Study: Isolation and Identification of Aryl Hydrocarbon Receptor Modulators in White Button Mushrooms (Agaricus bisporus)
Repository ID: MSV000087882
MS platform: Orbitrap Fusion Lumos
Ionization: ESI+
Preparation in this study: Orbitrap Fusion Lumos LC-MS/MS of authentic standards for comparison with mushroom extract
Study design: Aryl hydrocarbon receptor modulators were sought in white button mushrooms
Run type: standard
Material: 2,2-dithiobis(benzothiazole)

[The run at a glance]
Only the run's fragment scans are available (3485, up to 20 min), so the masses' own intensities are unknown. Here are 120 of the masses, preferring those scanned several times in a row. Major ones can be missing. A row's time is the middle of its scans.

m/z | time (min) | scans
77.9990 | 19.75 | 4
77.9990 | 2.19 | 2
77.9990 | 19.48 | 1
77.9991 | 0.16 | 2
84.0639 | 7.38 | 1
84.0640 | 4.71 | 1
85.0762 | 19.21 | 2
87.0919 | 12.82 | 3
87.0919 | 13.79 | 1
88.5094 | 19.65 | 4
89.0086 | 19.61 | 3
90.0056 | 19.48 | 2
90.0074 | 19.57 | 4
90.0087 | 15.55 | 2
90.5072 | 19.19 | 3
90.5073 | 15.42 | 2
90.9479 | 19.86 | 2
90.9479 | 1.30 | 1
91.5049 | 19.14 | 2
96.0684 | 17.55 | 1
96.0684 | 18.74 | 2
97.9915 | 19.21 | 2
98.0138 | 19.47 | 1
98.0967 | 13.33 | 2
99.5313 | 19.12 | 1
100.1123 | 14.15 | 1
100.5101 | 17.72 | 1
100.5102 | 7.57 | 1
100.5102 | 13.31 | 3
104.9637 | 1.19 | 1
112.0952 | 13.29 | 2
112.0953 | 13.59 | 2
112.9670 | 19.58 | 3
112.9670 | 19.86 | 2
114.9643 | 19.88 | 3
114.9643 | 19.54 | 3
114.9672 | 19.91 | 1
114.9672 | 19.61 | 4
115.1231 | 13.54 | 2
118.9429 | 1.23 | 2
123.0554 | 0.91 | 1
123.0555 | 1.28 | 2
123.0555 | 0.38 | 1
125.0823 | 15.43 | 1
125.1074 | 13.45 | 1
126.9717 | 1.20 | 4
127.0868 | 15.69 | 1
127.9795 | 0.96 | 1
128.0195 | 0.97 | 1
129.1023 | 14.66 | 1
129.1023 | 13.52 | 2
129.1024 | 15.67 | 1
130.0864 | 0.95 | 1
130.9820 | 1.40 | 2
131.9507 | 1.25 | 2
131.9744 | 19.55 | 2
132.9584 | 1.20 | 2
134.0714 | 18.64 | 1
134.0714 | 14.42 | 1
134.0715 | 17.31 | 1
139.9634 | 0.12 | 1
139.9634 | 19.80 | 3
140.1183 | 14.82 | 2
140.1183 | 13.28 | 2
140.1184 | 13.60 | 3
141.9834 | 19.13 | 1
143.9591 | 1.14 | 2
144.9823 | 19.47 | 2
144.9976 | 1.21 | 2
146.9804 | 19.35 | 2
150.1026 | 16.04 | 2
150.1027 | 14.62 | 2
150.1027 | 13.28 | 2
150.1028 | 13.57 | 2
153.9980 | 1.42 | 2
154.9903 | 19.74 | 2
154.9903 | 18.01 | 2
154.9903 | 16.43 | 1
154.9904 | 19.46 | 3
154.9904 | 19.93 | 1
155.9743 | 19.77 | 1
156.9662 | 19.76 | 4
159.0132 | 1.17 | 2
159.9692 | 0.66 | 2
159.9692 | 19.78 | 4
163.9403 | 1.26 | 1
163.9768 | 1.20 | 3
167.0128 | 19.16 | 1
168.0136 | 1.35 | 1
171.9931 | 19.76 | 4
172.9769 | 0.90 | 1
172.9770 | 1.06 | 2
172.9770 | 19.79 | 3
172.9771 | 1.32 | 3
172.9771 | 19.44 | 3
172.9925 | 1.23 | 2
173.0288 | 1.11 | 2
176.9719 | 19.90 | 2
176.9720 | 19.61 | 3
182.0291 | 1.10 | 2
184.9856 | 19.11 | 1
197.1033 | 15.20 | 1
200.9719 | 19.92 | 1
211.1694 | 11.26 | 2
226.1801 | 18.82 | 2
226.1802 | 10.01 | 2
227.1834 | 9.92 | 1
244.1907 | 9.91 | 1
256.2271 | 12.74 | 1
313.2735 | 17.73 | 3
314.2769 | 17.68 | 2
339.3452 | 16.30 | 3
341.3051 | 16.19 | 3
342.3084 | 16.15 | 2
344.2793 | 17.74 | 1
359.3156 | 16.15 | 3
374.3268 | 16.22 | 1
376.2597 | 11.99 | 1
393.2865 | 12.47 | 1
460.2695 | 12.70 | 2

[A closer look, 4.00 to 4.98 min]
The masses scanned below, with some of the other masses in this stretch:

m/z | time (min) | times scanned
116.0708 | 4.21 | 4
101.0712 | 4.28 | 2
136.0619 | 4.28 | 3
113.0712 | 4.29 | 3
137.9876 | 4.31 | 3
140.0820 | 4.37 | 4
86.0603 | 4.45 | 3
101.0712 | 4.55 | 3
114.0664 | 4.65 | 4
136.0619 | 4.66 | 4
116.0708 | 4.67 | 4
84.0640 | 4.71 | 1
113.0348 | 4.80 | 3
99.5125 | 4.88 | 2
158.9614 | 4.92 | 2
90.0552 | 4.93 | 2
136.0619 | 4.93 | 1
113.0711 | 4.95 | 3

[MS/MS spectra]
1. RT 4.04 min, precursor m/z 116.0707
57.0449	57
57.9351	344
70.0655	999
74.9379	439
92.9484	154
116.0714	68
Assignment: Likely Proline, O=C(O)C1CCCN1 (C5H9NO2, [M+H]+).
Structure candidates for C5H9NO2 [M+H]+, most likely first: 0.90 Proline, O=C(O)C1CCCN1 | 0.10 not listed
Peak assignments: 116.0714 C5H10NO2+ precursor | 70.0655 C4H8N+ pyrrolinium (proline/pyrrolidine immonium)

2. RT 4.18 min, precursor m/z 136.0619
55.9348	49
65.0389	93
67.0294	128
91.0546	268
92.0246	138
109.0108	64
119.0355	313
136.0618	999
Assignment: Ion formula C5H6N5+; adduct and structure open.
Peak assignments: 136.0618 C5H6N5+ precursor | 119.0355 C5H3N4+ (loss of NH3) | 92.0246 C4H2N3+ (loss of CH4N2) | 67.0294 C3H3N2+ (loss of C2H3N3)

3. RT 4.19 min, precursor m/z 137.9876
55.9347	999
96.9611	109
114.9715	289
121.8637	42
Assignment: Likely inorganic or metal-containing ion.

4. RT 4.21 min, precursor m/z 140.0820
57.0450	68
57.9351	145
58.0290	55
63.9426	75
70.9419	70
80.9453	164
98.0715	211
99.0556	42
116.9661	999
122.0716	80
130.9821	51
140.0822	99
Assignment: C6H10N3O+; most likely C6H9N3O as [M+H]+. No structure assigned. Much of the strong signal is not assigned to this ion.

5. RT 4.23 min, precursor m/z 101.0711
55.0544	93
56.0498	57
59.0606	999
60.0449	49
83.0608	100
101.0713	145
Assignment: C4H9N2O+; most likely C4H8N2O as [M+H]+. No structure assigned.
Peak assignments: 101.0713 C4H9N2O+ precursor | 83.0608 C4H7N2+ (loss of H2O) | 60.0449 C2H6NO+ (loss of C2H3N) | 59.0606 C2H7N2+ (loss of C2H2O) | 56.0498 C3H6N+ (loss of CH3NO)

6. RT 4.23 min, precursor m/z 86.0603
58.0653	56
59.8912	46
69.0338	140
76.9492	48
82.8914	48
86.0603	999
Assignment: Ion formula C4H8NO+; adduct and structure open.
Peak assignments: 86.0603 C4H8NO+ precursor | 69.0338 C4H5O+ (loss of NH3) | 58.0653 C3H8N+ (loss of CO)

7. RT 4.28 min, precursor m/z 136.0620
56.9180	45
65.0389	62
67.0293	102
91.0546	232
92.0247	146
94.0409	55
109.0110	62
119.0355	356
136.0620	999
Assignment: Ion formula C5H6N5+; adduct and structure open.
Peak assignments: 136.0620 C5H6N5+ precursor | 119.0355 C5H3N4+ (loss of NH3) | 94.0409 C4H4N3+ (loss of CH2N2) | 92.0247 C4H2N3+ (loss of CH4N2) | 67.0293 C3H3N2+ (loss of C2H3N3)

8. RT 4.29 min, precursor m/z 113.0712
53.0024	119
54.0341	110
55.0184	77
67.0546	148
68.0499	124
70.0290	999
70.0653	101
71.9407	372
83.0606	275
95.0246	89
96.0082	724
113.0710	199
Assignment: Best ion formula, uncertain: C5H9N2O+.
Peak assignments: 113.0710 C5H9N2O+ precursor | 83.0606 C4H7N2+ (loss of CH2O) | 70.0653 C4H8N+ (loss of HNCO) | 70.0290 C3H4NO+ (loss of C2H5N) | 68.0499 C4H6N+ (loss of CH3NO) | 55.0184 C3H3O+ (loss of C2H6N2) | 54.0341 C3H4N+ (loss of C2H5NO) | 53.0024 C3HO+ (loss of C2H8N2)

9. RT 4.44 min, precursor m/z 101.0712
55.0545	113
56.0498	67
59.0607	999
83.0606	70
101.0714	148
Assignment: C4H9N2O+; most likely C4H8N2O as [M+H]+. No structure assigned.
Peak assignments: 101.0714 C4H9N2O+ precursor | 83.0606 C4H7N2+ (loss of H2O) | 59.0607 C2H7N2+ (loss of C2H2O) | 56.0498 C3H6N+ (loss of CH3NO)

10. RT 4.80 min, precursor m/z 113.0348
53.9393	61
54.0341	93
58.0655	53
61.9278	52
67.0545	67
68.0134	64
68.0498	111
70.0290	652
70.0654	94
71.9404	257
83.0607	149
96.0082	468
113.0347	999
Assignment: Likely Uracil, O=c1cc[nH]c(=O)[nH]1 (C4H4N2O2, [M+H]+).
Structure candidates for C4H4N2O2 [M+H]+, most likely first: 0.72 Uracil, O=c1cc[nH]c(=O)[nH]1 | 0.04 4-iminooxazin-3-one, N=c1cco[nH]c1=O | 0.24 not listed
Peak assignments: 113.0347 C4H5N2O2+ precursor | 96.0082 C4H2NO2+ (loss of NH3) | 70.0290 C3H4NO+ (loss of HNCO) | 68.0134 C3H2NO+ (loss of CH3NO) | 54.0341 C3H4N+ (loss of CHNO2)

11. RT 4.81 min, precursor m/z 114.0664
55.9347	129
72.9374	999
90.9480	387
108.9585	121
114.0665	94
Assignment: Best ion formula, uncertain: C4H8N3O+. This scan alone may not settle the call. Much of the strong signal is not assigned to this ion.

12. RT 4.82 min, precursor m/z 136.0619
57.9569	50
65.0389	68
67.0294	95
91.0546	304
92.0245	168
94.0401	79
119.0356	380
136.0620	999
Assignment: Losses from the precursor: NH3 to 119.0356. Low-mass fragments fit 119.0356 C5H3N4+, 94.0401 C4H4N3+, 92.0245 C4H2N3+, 91.0546 C7H7+, 67.0294 C3H3N2+, 65.0389 C5H5+. Possible markers: 91.0546 (benzyl or tropylium). Formula: undetermined. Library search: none.

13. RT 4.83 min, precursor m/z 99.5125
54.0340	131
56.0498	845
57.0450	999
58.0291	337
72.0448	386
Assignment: Formula: undetermined. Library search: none.

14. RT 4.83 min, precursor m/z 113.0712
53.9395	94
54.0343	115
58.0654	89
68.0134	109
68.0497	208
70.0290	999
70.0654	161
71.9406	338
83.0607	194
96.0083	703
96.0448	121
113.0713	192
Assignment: Best ion formula, uncertain: C5H9N2O+.
Peak assignments: 113.0713 C5H9N2O+ precursor | 96.0448 C5H6NO+ (loss of NH3) | 83.0607 C4H7N2+ (loss of CH2O) | 70.0654 C4H8N+ (loss of HNCO) | 70.0290 C3H4NO+ (loss of C2H5N) | 68.0497 C4H6N+ (loss of CH3NO) | 68.0134 C3H2NO+ (loss of C2H7N) | 58.0654 C3H8N+ (loss of C2HNO) | 54.0343 C3H4N+ (loss of C2H5NO)

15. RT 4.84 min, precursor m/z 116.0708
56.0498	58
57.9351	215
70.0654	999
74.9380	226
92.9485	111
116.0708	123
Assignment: Likely Proline, O=C(O)C1CCCN1 (C5H9NO2, [M+H]+). Class: Carboxylic acids and derivatives.
Structure candidates for C5H9NO2 [M+H]+, most likely first: 0.90 Proline, O=C(O)C1CCCN1 | 0.10 not listed
Peak assignments: 116.0708 C5H10NO2+ precursor | 70.0654 C4H8N+ pyrrolinium (proline/pyrrolidine immonium) | 56.0498 C3H6N+ (loss of C2H4O2)

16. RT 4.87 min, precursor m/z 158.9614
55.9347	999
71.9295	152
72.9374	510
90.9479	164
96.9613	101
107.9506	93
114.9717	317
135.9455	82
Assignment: Likely salt cluster ion.

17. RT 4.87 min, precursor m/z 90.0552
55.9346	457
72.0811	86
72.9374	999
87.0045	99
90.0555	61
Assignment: Best ion formula, uncertain: C3H8NO2+. Much of the strong signal is not assigned to this ion.

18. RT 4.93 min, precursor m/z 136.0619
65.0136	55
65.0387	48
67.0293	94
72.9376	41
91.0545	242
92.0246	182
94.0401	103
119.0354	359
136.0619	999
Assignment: Ion formula C5H6N5+; adduct and structure open.
Peak assignments: 136.0619 C5H6N5+ precursor | 119.0354 C5H3N4+ (loss of NH3) | 94.0401 C4H4N3+ (loss of CH2N2) | 92.0246 C4H2N3+ (loss of CH4N2) | 67.0293 C3H3N2+ (loss of C2H3N3) | 65.0136 C3HN2+ (loss of C2H5N3)

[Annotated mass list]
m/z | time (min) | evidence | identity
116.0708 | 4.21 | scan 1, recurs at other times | likely Proline, C5H9NO2 [M+H]+ (perhaps background, or a peak's tail)
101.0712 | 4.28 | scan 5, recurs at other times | probably C4H8N2O [M+H]+ (perhaps background, or a peak's tail)
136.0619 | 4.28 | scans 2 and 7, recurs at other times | C5H6N5+ (perhaps background, or a peak's tail)
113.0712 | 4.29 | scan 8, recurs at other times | tentatively C5H9N2O+ (perhaps background, or a peak's tail)
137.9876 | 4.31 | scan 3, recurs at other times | probably an inorganic or metal-containing ion (perhaps background, or a peak's tail)
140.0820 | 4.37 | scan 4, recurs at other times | probably C6H9N3O [M+H]+ (the spectrum may be mixed) (perhaps background, or a peak's tail)
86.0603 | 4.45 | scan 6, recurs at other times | C4H8NO+ (perhaps background, or a peak's tail)
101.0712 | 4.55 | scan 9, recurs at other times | probably C4H8N2O [M+H]+ (perhaps background, or a peak's tail)
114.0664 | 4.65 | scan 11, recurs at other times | tentatively C4H8N3O+ (the spectrum may be mixed) (perhaps background, or a peak's tail)
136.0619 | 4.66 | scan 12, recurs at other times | unknown (perhaps background, or a peak's tail)
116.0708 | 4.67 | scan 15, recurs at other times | likely Proline, C5H9NO2 [M+H]+ (perhaps background, or a peak's tail)
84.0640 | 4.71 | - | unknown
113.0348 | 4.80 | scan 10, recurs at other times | likely Uracil, C4H4N2O2 [M+H]+ (perhaps background, or a peak's tail)
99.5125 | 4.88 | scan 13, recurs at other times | unknown (perhaps background, or a peak's tail)
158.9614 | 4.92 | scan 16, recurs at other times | probably a salt cluster ion (perhaps background, or a peak's tail)
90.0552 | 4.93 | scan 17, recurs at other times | tentatively C3H8NO2+ (the spectrum may be mixed) (perhaps background, or a peak's tail)
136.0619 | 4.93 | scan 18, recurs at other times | C5H6N5+ (perhaps background, or a peak's tail)
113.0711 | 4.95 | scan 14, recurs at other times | tentatively C5H9N2O+ (perhaps background, or a peak's tail)